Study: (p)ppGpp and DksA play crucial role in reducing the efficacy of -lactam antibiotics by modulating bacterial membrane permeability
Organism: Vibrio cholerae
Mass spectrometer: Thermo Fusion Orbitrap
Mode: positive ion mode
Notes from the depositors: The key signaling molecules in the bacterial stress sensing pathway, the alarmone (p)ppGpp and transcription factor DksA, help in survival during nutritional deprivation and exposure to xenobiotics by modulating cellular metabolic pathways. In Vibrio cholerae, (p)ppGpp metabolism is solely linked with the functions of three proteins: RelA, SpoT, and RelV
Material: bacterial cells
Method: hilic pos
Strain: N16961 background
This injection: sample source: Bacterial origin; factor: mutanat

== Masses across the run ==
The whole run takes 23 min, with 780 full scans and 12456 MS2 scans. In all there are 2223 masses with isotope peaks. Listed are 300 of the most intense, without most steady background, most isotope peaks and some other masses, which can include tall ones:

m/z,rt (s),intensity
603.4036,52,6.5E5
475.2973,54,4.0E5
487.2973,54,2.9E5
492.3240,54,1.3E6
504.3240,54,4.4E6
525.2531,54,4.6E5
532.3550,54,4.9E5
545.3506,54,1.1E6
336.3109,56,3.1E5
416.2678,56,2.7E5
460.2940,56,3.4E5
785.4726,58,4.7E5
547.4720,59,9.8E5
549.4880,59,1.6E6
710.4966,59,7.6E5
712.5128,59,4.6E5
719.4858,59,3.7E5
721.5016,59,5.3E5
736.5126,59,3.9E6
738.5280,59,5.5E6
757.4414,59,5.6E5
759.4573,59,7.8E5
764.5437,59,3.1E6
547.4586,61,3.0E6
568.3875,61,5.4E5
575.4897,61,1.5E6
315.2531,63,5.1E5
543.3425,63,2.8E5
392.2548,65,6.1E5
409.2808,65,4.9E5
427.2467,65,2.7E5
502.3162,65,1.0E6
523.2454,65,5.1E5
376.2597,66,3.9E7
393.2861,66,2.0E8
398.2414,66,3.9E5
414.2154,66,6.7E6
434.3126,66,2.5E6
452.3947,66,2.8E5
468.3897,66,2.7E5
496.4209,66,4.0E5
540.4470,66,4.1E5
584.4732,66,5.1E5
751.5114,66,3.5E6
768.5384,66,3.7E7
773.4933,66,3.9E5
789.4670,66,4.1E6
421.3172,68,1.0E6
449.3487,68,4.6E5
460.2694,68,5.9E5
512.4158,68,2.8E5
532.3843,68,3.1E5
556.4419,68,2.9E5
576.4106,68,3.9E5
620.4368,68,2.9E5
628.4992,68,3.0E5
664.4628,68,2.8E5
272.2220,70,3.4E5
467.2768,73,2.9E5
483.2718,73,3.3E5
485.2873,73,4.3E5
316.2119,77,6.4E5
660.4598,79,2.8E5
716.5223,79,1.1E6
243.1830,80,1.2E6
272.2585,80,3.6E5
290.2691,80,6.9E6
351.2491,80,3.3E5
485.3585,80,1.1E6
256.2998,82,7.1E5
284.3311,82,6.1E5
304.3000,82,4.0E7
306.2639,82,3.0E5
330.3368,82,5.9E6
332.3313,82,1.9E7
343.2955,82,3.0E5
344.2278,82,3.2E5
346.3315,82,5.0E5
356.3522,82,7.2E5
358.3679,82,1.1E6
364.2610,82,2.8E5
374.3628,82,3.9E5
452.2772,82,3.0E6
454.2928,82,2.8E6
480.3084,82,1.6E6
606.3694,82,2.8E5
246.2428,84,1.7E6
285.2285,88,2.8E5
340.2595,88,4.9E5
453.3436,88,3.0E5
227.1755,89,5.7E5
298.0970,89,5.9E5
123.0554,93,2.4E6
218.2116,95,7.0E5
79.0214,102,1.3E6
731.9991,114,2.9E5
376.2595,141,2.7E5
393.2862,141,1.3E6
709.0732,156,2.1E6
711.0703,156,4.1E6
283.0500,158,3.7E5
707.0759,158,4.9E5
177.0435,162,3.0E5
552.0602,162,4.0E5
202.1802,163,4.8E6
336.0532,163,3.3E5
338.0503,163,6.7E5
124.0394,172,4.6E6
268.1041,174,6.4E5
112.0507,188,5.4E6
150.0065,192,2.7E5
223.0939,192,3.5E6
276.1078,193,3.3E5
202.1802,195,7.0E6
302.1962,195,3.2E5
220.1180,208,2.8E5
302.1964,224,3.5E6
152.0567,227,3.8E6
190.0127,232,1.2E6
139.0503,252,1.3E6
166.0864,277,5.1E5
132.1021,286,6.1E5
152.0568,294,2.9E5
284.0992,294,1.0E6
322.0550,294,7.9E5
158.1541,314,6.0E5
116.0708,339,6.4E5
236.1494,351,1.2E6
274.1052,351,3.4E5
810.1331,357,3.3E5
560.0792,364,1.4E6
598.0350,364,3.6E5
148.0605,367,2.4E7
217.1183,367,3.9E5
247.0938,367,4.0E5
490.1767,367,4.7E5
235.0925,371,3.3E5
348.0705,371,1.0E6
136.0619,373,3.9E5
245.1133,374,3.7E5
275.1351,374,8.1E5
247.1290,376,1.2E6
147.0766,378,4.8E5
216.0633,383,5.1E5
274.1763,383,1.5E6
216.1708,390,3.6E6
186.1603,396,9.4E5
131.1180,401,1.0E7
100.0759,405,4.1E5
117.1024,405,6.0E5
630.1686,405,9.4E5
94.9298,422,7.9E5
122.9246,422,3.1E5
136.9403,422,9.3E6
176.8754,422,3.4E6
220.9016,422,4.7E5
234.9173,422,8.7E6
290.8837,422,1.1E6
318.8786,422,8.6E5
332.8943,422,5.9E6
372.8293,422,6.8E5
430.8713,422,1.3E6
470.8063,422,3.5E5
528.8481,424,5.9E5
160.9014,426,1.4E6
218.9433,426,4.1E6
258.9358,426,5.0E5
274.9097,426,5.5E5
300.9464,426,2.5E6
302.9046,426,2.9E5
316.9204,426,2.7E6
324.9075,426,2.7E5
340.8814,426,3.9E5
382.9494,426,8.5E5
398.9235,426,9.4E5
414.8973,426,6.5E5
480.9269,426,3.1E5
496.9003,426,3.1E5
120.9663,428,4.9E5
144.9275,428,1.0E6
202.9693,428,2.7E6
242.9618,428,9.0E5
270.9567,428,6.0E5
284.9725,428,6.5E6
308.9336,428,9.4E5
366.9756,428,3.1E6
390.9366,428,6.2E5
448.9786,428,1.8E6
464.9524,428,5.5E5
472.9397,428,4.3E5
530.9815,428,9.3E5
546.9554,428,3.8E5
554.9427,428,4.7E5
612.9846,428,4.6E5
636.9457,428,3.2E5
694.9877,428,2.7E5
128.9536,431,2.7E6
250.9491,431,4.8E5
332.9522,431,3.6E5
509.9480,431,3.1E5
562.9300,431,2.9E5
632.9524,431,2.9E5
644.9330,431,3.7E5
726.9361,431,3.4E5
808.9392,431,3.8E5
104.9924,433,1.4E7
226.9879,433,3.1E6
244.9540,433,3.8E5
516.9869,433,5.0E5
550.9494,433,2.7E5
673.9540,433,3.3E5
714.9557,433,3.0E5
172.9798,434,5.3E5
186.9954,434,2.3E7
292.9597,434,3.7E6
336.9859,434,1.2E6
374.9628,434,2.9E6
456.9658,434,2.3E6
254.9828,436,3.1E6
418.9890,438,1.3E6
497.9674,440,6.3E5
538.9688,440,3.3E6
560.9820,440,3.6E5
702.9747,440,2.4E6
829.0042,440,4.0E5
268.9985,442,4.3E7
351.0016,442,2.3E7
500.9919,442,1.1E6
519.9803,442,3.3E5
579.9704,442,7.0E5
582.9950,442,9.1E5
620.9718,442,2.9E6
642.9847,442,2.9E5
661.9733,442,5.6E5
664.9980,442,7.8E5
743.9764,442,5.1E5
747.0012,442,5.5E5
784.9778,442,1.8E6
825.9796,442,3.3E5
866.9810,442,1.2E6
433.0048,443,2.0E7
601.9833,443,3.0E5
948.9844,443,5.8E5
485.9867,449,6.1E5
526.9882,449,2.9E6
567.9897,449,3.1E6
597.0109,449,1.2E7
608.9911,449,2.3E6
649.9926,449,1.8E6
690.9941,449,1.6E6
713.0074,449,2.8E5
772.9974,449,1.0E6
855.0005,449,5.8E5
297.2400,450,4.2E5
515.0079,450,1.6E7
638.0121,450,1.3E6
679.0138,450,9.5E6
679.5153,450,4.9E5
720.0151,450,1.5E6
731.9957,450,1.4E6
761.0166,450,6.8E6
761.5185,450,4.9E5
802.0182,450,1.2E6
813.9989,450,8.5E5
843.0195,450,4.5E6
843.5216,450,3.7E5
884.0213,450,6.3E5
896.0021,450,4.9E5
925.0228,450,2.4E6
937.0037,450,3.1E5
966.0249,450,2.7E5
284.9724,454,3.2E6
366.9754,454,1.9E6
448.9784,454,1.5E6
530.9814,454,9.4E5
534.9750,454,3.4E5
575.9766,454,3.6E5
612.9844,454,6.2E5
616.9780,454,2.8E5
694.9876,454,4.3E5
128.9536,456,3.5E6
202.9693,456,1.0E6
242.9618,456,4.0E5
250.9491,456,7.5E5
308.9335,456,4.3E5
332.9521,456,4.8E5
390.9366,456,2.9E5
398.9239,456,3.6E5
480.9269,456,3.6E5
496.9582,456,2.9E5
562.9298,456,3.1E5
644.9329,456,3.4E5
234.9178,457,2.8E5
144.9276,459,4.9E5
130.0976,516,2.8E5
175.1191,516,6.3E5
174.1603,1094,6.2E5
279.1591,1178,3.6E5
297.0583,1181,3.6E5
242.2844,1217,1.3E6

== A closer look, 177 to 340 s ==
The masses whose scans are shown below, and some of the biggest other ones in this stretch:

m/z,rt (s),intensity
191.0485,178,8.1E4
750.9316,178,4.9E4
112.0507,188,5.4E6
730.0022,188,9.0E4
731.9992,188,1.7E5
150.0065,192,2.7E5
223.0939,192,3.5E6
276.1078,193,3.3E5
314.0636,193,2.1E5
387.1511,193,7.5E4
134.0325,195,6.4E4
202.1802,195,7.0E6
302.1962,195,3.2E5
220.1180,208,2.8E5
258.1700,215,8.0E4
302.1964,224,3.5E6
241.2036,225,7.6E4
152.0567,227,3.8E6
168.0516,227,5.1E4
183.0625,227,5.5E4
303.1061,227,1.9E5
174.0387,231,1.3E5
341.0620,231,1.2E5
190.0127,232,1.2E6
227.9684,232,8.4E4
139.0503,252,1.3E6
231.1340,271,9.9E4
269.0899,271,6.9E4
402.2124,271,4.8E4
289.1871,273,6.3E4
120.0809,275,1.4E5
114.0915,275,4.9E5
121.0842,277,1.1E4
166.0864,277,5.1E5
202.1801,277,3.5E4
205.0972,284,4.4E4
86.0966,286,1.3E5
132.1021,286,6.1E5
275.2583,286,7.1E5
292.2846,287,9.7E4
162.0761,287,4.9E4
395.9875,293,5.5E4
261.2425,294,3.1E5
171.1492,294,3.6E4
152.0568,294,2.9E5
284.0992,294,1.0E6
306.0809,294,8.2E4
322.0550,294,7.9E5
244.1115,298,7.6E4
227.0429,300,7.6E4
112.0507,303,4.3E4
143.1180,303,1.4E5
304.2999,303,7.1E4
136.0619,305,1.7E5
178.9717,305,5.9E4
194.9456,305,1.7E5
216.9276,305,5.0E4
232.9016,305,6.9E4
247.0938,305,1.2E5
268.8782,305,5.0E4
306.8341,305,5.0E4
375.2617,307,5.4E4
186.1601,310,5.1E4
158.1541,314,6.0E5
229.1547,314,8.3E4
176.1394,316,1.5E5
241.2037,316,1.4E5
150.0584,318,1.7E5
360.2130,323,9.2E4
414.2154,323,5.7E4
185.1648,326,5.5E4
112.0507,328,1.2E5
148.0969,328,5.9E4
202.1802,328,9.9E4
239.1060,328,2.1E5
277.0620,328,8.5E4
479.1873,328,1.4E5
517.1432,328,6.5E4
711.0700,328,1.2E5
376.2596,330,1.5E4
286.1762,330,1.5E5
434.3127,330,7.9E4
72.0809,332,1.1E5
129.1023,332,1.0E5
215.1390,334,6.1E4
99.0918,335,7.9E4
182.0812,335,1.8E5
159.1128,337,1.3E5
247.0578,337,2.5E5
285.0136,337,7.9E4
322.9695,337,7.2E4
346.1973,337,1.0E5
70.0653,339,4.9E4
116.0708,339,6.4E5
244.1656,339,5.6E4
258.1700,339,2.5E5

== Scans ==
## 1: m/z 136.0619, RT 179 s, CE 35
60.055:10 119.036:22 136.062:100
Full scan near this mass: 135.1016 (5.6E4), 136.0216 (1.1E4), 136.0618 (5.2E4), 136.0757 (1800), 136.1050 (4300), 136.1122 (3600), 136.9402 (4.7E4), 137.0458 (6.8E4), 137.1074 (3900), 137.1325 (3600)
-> Composition C5H6N5+; not identified further. A better scan would help confirm this. Estimated probability 0.98.
Assigned peaks:
136.062 = C5H6N5+ (precursor)
119.036 = C5H3N4+ (loss of NH3)

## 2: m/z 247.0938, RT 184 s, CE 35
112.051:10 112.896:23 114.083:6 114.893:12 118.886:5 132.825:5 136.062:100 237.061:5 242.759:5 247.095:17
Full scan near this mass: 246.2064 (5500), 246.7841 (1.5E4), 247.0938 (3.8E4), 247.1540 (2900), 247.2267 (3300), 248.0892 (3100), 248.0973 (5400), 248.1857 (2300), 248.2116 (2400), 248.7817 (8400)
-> No formula scored well. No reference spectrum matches.

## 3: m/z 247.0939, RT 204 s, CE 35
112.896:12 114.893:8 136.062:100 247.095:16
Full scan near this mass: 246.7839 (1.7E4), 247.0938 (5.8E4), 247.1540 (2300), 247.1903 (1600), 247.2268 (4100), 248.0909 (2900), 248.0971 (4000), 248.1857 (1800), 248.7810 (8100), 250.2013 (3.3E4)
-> No formula scored well. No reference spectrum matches.

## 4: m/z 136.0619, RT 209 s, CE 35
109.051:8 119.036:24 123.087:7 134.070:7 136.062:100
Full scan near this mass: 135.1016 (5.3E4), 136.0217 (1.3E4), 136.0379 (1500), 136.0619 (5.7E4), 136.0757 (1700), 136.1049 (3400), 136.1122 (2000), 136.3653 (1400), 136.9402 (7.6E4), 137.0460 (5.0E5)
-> Composition C5H6N5+; not identified further. Estimated probability 1.00. Likely class: Imidazopyrimidines.
Assigned peaks:
136.062 = C5H6N5+ (precursor)
119.036 = C5H3N4+ (loss of NH3)
109.051 = C4H5N4+ (loss of HCN)

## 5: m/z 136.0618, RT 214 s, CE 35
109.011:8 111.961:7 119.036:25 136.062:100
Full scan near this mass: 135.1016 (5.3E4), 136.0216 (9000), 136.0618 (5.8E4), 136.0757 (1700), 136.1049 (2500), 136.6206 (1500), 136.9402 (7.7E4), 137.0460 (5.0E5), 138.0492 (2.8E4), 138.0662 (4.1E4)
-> Composition C5H6N5+; not identified further. Estimated probability 1.00.
Assigned peaks:
136.062 = C5H6N5+ (precursor)
119.036 = C5H3N4+ (loss of NH3)

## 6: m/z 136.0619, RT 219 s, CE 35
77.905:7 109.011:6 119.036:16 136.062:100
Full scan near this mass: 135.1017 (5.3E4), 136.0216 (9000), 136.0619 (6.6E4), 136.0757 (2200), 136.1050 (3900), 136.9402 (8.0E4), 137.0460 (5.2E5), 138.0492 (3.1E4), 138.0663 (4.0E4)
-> Composition C5H6N5+; not identified further. Estimated probability 1.00.
Assigned peaks:
136.062 = C5H6N5+ (precursor)
119.036 = C5H3N4+ (loss of NH3)

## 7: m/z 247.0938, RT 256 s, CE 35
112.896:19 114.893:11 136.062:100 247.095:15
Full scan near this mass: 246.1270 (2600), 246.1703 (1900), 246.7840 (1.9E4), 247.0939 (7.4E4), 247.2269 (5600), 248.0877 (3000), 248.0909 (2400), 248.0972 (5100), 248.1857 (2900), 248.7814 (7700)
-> No formula scored well. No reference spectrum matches.

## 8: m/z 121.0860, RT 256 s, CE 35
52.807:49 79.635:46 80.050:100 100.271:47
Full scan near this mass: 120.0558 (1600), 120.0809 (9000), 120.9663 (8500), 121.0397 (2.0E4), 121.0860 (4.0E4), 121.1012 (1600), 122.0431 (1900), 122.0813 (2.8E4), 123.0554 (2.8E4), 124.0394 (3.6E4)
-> Tentative composition C5H13O3+. A better scan would help confirm this. Much of the strong signal is not assigned to this ion.

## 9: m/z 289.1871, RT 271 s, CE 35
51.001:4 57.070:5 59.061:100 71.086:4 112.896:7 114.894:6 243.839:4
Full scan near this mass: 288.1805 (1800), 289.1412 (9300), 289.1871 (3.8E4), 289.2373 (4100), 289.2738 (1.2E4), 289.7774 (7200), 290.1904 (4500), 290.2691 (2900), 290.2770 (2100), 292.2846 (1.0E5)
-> Candidate ion formulas, none certain: C12H25N4O4+, score 0.55. Under C12H25N4O4+: fragment formulas: 71.086 C5H11+, 59.061 C2H7N2+, 57.070 C4H9+. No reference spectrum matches.

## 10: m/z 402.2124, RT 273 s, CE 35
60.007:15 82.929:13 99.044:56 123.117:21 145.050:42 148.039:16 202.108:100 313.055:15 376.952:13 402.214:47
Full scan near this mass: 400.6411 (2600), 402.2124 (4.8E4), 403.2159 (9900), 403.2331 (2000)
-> Tentative composition C19H32NO8+. A better scan would help confirm this. Estimated probability 0.73.
Assigned peaks:
402.214 = C19H32NO8+ (precursor)
202.108 = C9H16NO4+
148.039 = C8H6NO2+
145.050 = C6H9O4+
123.117 = C9H15+
99.044 = C5H7O2+
60.007 = CH2NO2+

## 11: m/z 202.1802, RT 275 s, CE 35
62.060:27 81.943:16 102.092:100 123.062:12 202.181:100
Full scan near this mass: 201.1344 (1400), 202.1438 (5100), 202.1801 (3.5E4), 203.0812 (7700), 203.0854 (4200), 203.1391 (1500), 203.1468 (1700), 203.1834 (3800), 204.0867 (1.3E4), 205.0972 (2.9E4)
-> [M+H]+ of C11H23NO2, probably 4-Hydroxy-1-(2-hydroxyethyl)-2,2,6,6-tetramethylpiperidine, CC1(C)CC(O)CC(C)(C)N1CCO. Estimated probability 0.83.
Ranked candidates for C11H23NO2 [M+H]+:
83% 4-Hydroxy-1-(2-hydroxyethyl)-2,2,6,6-tetramethylpiperidine, CC1(C)CC(O)CC(C)(C)N1CCO
17% not listed
Assigned peaks:
202.181 = C11H24NO2+ (precursor)
102.092 = C5H12NO+
62.060 = C2H8NO+

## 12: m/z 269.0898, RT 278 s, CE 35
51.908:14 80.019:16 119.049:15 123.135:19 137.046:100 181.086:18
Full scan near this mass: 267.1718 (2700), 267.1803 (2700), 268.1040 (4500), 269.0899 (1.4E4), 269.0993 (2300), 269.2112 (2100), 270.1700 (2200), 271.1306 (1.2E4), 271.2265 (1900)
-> C13H14N2NaO3+; most likely C13H14N2O3 as [M+Na]+. No structure assigned. Estimated probability 0.74.
Assigned peaks:
181.086 = C10H13O3+ (loss of C3HN2Na)
119.049 = C8H7O+

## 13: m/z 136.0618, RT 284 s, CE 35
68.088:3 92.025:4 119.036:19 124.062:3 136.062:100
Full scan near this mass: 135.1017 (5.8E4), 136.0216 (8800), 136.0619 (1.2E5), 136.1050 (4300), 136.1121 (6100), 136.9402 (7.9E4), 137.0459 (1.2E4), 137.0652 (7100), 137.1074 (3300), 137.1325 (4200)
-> Composition C5H6N5+; not identified further. Estimated probability 1.00. Likely class: Imidazopyrimidines.
Assigned peaks:
136.062 = C5H6N5+ (precursor)
119.036 = C5H3N4+ (loss of NH3)
92.025 = C4H2N3+ (loss of CH4N2)

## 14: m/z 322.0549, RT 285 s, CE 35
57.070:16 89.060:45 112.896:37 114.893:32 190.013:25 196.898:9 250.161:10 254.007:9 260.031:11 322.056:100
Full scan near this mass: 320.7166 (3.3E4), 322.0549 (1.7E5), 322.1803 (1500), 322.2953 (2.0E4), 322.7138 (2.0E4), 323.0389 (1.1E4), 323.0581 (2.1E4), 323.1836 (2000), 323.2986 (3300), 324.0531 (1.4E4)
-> C10H13KN5O5+; most likely C10H13N5O5 as [M+K]+. No structure assigned. Another ion of the same compound would help confirm this. Estimated probability 0.91.
Assigned peaks:
322.056 = C10H13KN5O5+ (precursor)
260.031 = C9H9KN4O3+•
254.007 = C6H7KN4O5+•
190.013 = C5H5KN5O+
89.060 = C4H9O2+
57.070 = C4H9+

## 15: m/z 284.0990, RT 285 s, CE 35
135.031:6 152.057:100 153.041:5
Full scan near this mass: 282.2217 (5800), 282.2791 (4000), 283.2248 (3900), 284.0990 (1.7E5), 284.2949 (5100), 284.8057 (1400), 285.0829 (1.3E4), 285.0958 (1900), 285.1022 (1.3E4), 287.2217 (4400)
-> Elutes with scan 14, and the two masses fit one molecule, C10H13N5O5, as [M+K]+ there and [M+H]+ here. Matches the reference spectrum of Guanosine. Formula C10H13N5O5, ion [M+H]+, structure OC1C(O)C(CO)OC1n1cnc2c(=O)nc(N)[nH]c21. Belongs to Nucleosides, nucleotides, and analogues > Purine nucleosides.
Assigned peaks:
153.041 = C5H5N4O2+
152.057 = C5H6N5O+ protonated guanine
135.031 = C5H3N4O+

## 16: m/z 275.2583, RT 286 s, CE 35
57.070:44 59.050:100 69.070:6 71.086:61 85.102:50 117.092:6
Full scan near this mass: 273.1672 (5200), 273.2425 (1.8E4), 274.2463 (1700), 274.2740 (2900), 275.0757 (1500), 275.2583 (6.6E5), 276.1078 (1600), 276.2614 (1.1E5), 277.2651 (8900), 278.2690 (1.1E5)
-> C16H35O3+; most likely C16H34O3 as [M+H]+. No structure assigned. Estimated probability 0.99.
Ranked candidates for C16H34O3 [M+H]+:
11% 1-(1-decoxypropan-2-yloxy)propan-2-ol, CCCCCCCCCCOCC(C)OCC(C)O
8% CC(C)CCCC(C)CCOCC(C)OCC(C)O (in silico)
81% not listed
Assigned peaks:
117.092 = C6H13O2+
85.102 = C6H13+
71.086 = C5H11+
69.070 = C5H9+
59.050 = C3H7O+
57.070 = C4H9+

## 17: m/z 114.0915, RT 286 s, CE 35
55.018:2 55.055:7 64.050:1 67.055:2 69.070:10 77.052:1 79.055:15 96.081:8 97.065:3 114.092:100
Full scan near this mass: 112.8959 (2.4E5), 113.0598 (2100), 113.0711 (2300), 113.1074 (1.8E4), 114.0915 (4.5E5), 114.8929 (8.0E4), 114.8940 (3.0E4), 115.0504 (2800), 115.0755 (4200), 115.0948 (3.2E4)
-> Composition C6H12NO+; not identified further. Estimated probability 1.00.
Assigned peaks:
114.092 = C6H12NO+ (precursor)
97.065 = C6H9O+ (loss of NH3)
96.081 = C6H10N+ (loss of H2O)
79.055 = C6H7+ (loss of H2O + NH3)
69.070 = C5H9+ (loss of CH3NO)
67.055 = C5H7+ (loss of CH5NO)
55.055 = C4H7+ (loss of C2H5NO)
55.018 = C3H3O+ (loss of C3H9N)

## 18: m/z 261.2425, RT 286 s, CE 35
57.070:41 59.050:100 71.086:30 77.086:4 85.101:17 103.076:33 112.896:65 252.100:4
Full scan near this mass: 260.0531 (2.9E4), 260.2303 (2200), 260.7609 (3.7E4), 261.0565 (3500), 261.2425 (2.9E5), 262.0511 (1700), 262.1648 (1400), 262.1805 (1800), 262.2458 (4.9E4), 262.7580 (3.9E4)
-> C15H33O3+; most likely C15H32O3 as [M+H]+. No structure assigned. Estimated probability 0.97. Likely class: Organooxygen compounds.
Ranked candidates for C15H32O3 [M+H]+:
45% 1-[2-(2-methoxyethoxy)ethoxy]decane, CCCCCCCCCCOCCOCCOC
55% not listed
Assigned peaks:
103.076 = C5H11O2+
85.101 = C6H13+
71.086 = C5H11+
59.050 = C3H7O+
57.070 = C4H9+

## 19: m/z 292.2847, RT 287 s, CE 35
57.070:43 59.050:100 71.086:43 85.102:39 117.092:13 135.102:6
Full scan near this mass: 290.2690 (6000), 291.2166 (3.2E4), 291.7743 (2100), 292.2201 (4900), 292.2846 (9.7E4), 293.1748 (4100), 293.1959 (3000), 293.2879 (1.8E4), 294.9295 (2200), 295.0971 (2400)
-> C16H38NO3+; most likely C16H34O3 as [M+NH4]+. No structure assigned. Estimated probability 0.95.
Assigned peaks:
135.102 = C6H15O3+
117.092 = C6H13O2+
85.102 = C6H13+
71.086 = C5H11+
59.050 = C3H7O+
57.070 = C4H9+

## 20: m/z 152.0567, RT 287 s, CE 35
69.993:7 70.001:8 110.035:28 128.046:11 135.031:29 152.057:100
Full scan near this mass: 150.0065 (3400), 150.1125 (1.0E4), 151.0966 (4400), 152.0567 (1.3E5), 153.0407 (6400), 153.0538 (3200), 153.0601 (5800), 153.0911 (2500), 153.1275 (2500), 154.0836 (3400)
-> Elutes with scan 15, whose fragments include this mass, so it may be a piece broken off in the ion source. From this scan alone: Composition C5H6N5O+; not identified further. Possibly formed in the source. Estimated probability 1.00.
Assigned peaks:
152.057 = C5H6N5O+ (precursor)
135.031 = C5H3N4O+ (loss of NH3)
110.035 = C4H4N3O+ (loss of CH2N2)

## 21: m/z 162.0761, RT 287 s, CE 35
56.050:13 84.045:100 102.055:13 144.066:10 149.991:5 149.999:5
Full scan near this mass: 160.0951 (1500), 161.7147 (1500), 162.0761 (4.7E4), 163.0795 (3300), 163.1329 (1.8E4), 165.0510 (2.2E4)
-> Composition C6H12NO4+; not identified further. Estimated probability 1.00. Likely class: Carboxylic acids and derivatives.
Assigned peaks:
144.066 = C6H10NO3+ (loss of H2O)
102.055 = C4H8NO2+ (loss of C2H4O2)
84.045 = C4H6NO+ (loss of C2H6O3)
56.050 = C3H6N+

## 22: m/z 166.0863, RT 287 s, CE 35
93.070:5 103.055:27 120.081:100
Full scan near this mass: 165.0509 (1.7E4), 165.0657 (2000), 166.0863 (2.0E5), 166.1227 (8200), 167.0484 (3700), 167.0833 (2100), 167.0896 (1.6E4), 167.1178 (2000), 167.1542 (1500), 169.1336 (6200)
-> Level 2: Phenylalanine | C9H11NO2 | [M+H]+ | NC(Cc1ccccc1)C(=O)O. (Organic acids and derivatives > Carboxylic acids and derivatives).
Assigned peaks:
120.081 = C8H10N+ (loss of CH2O2)
103.055 = C8H7+ (loss of CH5NO2)
93.070 = C7H9+ (loss of C2H3NO2)

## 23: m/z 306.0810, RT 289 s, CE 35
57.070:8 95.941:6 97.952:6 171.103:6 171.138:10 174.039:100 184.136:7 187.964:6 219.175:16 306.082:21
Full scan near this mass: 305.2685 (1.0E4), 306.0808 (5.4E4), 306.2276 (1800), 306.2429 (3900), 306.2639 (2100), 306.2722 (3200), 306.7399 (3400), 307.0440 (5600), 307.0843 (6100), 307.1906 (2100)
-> Appears at about the same time as scan 15, and together they fit one molecule, C10H13N5O5, as [M+H]+ there and [M+Na]+ here. So this ion is probably C10H13N5NaO5+.
Assigned peaks:
306.082 = C10H13N5NaO5+ (precursor)
174.039 = C5H5N5NaO+
57.070 = C4H9+

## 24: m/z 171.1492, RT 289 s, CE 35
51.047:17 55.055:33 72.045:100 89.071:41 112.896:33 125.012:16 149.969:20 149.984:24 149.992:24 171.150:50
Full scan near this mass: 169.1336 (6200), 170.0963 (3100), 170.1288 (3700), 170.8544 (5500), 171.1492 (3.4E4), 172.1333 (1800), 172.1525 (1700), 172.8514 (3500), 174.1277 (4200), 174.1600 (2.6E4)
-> [M+H]+ of C9H18N2O; best candidate, uncertain: 3-Cyclohexyl-1,1-dimethylurea, CN(C)C(=O)NC1CCCCC1. A better scan would help confirm this. Estimated probability 0.51.
Ranked candidates for C9H18N2O [M+H]+:
51% 3-Cyclohexyl-1,1-dimethylurea, CN(C)C(=O)NC1CCCCC1
6% N,N,4,4,6-pentamethyl-5,6-dihydro-1,3-oxazin-2-amine, CC1CC(C)(C)N=C(N(C)C)O1
43% not listed
Assigned peaks:
171.150 = C9H19N2O+ (precursor)
89.071 = C3H9N2O+ (loss of C6H10)
72.045 = C3H6NO+ (loss of C6H13N)
55.055 = C4H7+

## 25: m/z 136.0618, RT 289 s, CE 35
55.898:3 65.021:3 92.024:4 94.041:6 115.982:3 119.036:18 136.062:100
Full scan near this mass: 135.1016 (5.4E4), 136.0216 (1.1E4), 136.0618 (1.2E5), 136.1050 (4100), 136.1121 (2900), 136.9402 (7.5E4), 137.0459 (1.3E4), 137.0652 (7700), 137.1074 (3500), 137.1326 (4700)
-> Composition C5H6N5+; not identified further. Estimated probability 1.00.
Assigned peaks:
136.062 = C5H6N5+ (precursor)
119.036 = C5H3N4+ (loss of NH3)
94.041 = C4H4N3+ (loss of CH2N2)
92.024 = C4H2N3+ (loss of CH4N2)

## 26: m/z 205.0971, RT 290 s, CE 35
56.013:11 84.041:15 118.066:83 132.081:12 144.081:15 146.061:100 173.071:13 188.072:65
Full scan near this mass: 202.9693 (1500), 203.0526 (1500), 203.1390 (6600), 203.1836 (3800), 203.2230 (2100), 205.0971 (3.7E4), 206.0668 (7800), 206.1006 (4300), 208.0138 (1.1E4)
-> Level 3: C11H12N2O2 | [M+H]+ | Tryptophan or isomer | NC(Cc1c[nH]c2ccccc12)C(=O)O. (Organoheterocyclic compounds > Indoles and derivatives).
Assigned peaks:
188.072 = C11H10NO2+ (loss of NH3)
146.061 = C9H8NO+ (loss of C2H5NO)
144.081 = C10H10N+ (loss of CH3NO2)
132.081 = C9H10N+ (loss of C2H3NO2)
118.066 = C8H8N+ (loss of C3H5NO2)

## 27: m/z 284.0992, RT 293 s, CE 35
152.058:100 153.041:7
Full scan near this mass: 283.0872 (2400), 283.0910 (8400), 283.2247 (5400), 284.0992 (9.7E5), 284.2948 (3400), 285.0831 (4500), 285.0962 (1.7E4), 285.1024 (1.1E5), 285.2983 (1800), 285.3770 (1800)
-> Elutes with scan 14, and the two masses fit one molecule, C10H13N5O5, as [M+K]+ there and [M+H]+ here. So this ion is probably C10H14N5O5+.
Ranked candidates for C10H13N5O5 [M+H]+:
43% Guanosine, Nc1nc2c(ncn2C2OC(CO)C(O)C2O)c(=O)[nH]1
57% not listed
Assigned peaks:
153.041 = C5H5N4O2+
152.058 = C5H6N5O+

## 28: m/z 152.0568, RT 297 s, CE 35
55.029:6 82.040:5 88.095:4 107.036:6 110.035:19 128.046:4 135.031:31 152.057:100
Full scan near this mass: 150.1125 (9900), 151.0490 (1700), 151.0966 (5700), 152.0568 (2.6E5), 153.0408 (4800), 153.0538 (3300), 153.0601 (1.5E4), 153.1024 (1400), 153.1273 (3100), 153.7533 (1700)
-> Comes out with scan 15, whose fragments include this mass, so it may be a piece broken off in the ion source. Going by this scan only: Composition C5H6N5O+; not identified further. Estimated probability 1.00.
Assigned peaks:
152.057 = C5H6N5O+ (precursor)
135.031 = C5H3N4O+ (loss of NH3)
110.035 = C4H4N3O+ (loss of CH2N2)
107.036 = C4H3N4+ (loss of CH3NO)
82.040 = C3H4N3+ (loss of C2H2N2O)
55.029 = C2H3N2+ (loss of C3H3N3O)

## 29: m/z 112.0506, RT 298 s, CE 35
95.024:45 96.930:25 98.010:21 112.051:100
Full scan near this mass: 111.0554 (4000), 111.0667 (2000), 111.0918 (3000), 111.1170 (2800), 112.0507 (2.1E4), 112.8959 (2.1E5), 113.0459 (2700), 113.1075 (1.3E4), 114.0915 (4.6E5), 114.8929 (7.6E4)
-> C4H6N3O+; most likely C4H5N3O as [M+H]+. No structure assigned.

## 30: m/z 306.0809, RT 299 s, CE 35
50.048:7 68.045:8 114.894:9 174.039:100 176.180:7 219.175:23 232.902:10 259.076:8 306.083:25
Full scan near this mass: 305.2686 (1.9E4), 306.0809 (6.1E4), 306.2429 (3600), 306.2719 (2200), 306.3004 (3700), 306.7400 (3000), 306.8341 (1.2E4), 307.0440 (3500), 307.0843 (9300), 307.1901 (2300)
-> This mass peaks at the same time as that of scan 15, and the two masses fit one molecule, C10H13N5O5, as [M+H]+ there and [M+Na]+ here. That would make the ion C10H13N5NaO5+.
Ranked candidates for C10H13N5O5 [M+Na]+:
23% Guanosine, Nc1nc2c(ncn2C2OC(CO)C(O)C2O)c(=O)[nH]1
4% Crotonoside, Nc1nc(O)nc2c1ncn2C1OC(CO)C(O)C1O
4% 9-pentofuranosyl-9H-purin-6-amine 1-oxide, N=c1c2ncn(C3OC(CO)C(O)C3O)c2ncn1O
69% not listed
Assigned peaks:
306.083 = C10H13N5NaO5+ (precursor)
174.039 = C5H5N5NaO+

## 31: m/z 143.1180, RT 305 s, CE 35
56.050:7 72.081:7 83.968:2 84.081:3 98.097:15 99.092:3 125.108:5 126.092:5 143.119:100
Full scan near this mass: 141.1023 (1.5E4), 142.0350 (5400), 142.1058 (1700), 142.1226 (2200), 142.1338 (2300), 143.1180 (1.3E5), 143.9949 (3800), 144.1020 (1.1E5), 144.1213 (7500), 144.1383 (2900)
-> C7H15N2O+; most likely C7H14N2O as [M+H]+. No structure assigned. Estimated probability 0.89.
Assigned peaks:
143.119 = C7H15N2O+ (precursor)
126.092 = C7H12NO+ (loss of NH3)
125.108 = C7H13N2+ (loss of H2O)
99.092 = C5H11N2+ (loss of C2H4O)
98.097 = C6H12N+ (loss of CH3NO)
84.081 = C5H10N+ (loss of C2H5NO)
72.081 = C4H10N+ (loss of C3H5NO)
56.050 = C3H6N+ (loss of C4H9NO)

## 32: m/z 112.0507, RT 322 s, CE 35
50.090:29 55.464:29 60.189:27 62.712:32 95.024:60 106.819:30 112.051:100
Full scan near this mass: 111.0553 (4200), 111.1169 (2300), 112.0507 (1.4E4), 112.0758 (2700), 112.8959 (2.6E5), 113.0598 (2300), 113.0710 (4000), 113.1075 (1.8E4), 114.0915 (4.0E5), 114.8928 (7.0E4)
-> Composition C4H6N3O+; not identified further. A better scan would help confirm this.

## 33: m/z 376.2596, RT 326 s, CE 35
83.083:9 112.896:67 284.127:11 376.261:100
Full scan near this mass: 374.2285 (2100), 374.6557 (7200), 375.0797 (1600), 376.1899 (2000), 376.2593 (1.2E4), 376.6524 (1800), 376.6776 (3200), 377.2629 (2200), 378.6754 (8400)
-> Tentative composition C21H34N3O3+. Another ion of the same compound would help confirm this.

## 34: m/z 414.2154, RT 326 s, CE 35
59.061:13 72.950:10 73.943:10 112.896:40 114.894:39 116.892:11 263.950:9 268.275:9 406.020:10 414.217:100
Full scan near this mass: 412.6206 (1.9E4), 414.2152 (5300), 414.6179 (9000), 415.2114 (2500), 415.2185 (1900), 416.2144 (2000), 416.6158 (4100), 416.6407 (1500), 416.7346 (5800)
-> Tentative composition C21H33KN3O3+. Another ion of the same compound would help confirm this. The spectrum may be mixed.

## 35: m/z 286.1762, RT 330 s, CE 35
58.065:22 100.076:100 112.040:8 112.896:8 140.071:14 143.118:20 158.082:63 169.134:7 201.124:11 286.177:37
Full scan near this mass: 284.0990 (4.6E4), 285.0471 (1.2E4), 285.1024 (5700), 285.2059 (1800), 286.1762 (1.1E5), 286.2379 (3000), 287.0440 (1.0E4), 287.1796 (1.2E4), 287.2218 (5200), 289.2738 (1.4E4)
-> Tentative composition C13H24N3O4+. Another ion of the same compound would help confirm this. Estimated probability 0.58.
Assigned peaks:
286.177 = C13H24N3O4+ (precursor)
201.124 = C9H17N2O3+ (loss of C4H7NO)
169.134 = C9H17N2O+
158.082 = C7H12NO3+
143.118 = C7H15N2O+
140.071 = C7H10NO2+
112.040 = C5H6NO2+
100.076 = C5H10NO+
58.065 = C3H8N+

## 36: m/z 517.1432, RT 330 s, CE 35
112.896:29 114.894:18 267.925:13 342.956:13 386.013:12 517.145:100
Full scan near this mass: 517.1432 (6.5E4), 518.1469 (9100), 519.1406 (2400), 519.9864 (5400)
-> Tentative composition C19H30KN2O12+. Another ion of the same compound would help confirm this.

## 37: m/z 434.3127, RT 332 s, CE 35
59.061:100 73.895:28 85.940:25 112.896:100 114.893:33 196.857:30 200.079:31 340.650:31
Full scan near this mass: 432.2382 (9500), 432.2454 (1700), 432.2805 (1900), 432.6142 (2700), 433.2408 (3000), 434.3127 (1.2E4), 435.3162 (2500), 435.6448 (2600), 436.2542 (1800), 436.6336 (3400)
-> Tentative composition C23H40N5O3+. Another ion of the same compound would help confirm this. Much of the strong signal is not assigned to this ion.

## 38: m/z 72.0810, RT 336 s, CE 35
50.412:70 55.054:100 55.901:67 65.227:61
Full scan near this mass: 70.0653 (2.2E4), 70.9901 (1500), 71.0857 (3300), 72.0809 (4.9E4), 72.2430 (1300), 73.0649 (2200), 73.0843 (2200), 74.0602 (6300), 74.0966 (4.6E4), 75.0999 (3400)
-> Composition C4H10N+; not identified further. Possibly formed in the source. Much of the strong signal is not assigned to this ion.

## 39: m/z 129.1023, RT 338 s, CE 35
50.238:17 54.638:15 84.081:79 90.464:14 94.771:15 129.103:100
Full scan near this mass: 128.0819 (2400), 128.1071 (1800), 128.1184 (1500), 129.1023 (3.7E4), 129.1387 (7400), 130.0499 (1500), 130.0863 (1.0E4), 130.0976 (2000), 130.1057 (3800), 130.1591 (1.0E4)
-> C6H13N2O+; most likely C6H12N2O as [M+H]+. No structure assigned. A better scan would help confirm this. Estimated probability 0.86.
Assigned peaks:
129.103 = C6H13N2O+ (precursor)
84.081 = C5H10N+ (loss of CH3NO)

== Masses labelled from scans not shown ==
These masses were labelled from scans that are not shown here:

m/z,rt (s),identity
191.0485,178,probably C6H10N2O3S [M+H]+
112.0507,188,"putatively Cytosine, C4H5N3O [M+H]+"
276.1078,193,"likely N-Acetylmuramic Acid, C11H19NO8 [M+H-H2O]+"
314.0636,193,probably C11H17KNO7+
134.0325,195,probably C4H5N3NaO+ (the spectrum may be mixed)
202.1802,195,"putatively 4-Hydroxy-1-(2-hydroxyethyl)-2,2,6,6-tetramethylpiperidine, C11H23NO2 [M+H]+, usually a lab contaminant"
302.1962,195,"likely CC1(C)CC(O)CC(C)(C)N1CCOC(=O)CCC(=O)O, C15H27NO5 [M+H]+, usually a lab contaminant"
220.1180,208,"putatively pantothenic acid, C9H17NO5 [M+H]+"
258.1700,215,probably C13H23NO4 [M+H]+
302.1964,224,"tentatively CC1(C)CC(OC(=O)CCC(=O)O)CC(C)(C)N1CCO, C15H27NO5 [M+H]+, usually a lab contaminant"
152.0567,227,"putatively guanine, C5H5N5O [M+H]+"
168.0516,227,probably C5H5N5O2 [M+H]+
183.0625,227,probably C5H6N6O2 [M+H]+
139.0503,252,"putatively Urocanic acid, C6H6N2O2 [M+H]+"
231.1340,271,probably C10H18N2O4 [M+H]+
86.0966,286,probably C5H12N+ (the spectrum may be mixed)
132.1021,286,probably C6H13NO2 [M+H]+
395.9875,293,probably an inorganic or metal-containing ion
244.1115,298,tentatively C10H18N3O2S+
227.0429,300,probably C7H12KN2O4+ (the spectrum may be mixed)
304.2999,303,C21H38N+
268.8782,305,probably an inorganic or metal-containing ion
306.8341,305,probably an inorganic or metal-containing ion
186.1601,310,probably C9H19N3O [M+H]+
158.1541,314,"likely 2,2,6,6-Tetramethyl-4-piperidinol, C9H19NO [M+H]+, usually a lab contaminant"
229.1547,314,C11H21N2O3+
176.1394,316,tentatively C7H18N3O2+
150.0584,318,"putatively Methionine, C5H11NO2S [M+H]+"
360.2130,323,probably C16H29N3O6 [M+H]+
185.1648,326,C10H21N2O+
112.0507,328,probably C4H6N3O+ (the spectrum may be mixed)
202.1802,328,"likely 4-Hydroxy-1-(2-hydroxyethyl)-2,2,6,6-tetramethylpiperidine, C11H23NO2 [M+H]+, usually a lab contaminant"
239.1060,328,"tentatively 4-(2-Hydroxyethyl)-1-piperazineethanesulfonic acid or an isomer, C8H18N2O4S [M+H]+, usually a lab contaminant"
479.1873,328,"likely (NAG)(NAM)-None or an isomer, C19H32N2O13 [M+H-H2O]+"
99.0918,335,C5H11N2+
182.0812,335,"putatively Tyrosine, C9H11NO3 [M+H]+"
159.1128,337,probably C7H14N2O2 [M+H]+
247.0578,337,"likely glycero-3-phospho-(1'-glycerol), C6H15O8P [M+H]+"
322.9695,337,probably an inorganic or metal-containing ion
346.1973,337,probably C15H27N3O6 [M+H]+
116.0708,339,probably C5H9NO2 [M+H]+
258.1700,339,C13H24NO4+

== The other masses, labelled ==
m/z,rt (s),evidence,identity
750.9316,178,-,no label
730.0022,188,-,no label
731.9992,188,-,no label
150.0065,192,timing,probably [M+K]+ of the molecule that gives 112.0507 (putatively Cytosine)
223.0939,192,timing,probably [2M+H]+ of the molecule that gives 112.0507 (putatively Cytosine)
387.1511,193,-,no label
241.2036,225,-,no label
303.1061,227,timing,probably [2M+H]+ of the molecule that gives 152.0567 (putatively guanine)
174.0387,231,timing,probably [M+Na]+ of the molecule that gives 152.0567 (putatively guanine)
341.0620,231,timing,probably [2M+K]+ of the molecule that gives 152.0567 (putatively guanine)
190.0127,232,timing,probably [M+K]+ of the molecule that gives 152.0567 (putatively guanine)
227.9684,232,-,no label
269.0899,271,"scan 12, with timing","probably C13H14N2O3 [M+Na]+, though it may just be [M+K]+ of the molecule that gives 231.1340 (C10H18N2O4)"
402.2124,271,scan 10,tentatively C19H32NO8+
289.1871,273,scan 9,no label
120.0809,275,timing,probably an in-source fragment of the molecule that gives 166.0864 (putatively Phenylalanine)
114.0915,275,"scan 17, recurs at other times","C6H12NO+ (perhaps background, or a peak's tail)"
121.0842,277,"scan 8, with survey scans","probably an isotope peak of 120.0809, and not the ion that its scan alone suggests"
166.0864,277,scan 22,"putatively Phenylalanine, C9H11NO2 [M+H]+"
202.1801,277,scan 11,"likely 4-Hydroxy-1-(2-hydroxyethyl)-2,2,6,6-tetramethylpiperidine, C11H23NO2 [M+H]+, usually a lab contaminant"
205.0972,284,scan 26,"tentatively Tryptophan or an isomer, C11H12N2O2 [M+H]+"
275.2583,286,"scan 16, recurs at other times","probably C16H34O3 [M+H]+ (perhaps background, or a peak's tail)"
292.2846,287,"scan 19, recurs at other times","probably C16H34O3 [M+NH4]+ (perhaps background, or a peak's tail)"
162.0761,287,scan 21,C6H12NO4+
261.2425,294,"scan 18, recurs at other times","probably C15H32O3 [M+H]+ (perhaps background, or a peak's tail)"
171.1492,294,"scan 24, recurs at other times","tentatively 3-Cyclohexyl-1,1-dimethylurea, C9H18N2O [M+H]+ (perhaps background, or a peak's tail)"
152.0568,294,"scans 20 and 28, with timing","C5H6N5O+, probably an in-source fragment of the molecule that gives 284.0992 (putatively Guanosine)"
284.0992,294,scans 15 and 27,"putatively Guanosine, C10H13N5O5 [M+H]+"
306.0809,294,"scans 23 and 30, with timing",probably [M+Na]+ of the molecule that gives 284.0992 (putatively Guanosine)
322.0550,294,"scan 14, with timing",probably [M+K]+ of the molecule that gives 284.0992 (putatively Guanosine)
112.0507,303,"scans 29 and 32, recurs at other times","probably C4H5N3O [M+H]+ (perhaps background, or a peak's tail)"
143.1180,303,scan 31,probably C7H14N2O [M+H]+
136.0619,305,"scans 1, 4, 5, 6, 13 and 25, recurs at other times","probably C5H6N5+ (perhaps background, or a peak's tail)"
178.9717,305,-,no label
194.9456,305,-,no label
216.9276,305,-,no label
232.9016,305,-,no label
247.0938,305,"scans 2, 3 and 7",no label
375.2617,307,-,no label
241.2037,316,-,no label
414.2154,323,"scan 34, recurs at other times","tentatively C21H33KN3O3+ (the spectrum may be mixed) (perhaps background, or a peak's tail)"
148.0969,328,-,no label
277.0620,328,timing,"probably [M+K]+ of the molecule that gives 239.1060 (C8H18N2O4S), usually a lab contaminant"
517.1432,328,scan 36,tentatively C19H30KN2O12+
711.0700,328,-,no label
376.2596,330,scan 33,tentatively C21H34N3O3+
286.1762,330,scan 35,tentatively C13H24N3O4+
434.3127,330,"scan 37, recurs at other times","tentatively C23H40N5O3+ (the spectrum may be mixed) (perhaps background, or a peak's tail)"
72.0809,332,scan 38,probably C4H10N+ (the spectrum may be mixed)
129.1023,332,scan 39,probably C6H12N2O [M+H]+
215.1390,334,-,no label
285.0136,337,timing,probably [M+K]+ of the molecule that gives 247.0578 (likely glycero-3-phospho-(1'-glycerol))
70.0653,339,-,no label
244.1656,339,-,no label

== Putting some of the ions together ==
- At 188 s, 3 masses probably come from one molecule, putatively Cytosine (C4H5N3O): 112.0507 [M+H]+, 150.0065 [M+K]+ and 223.0939 [2M+H]+.
- At 227 s, 5 masses probably come from one molecule, putatively guanine (C5H5N5O): 152.0567 [M+H]+, 174.0387 [M+Na]+, 190.0127 [M+K]+, 303.1061 [2M+H]+ and 341.0620 [2M+K]+.
- At 277 s, 2 masses probably come from one molecule, putatively Phenylalanine (C9H11NO2): 166.0864 [M+H]+ and 120.0809 fragment.
- At 294 s, 4 masses probably come from one molecule, putatively Guanosine (C10H13N5O5): 284.0992 [M+H]+, 306.0809 [M+Na]+, 322.0550 [M+K]+ and 152.0568 fragment.
- At 328 s, 2 masses probably come from one molecule, tentatively 4-(2-Hydroxyethyl)-1-piperazineethanesulfonic acid or an isomer (C8H18N2O4S), usually a lab contaminant: 239.1060 [M+H]+ and 277.0620 [M+K]+.
- At 337 s, 2 masses probably come from one molecule, likely glycero-3-phospho-(1'-glycerol) (C6H15O8P): 247.0578 [M+H]+ and 285.0136 [M+K]+.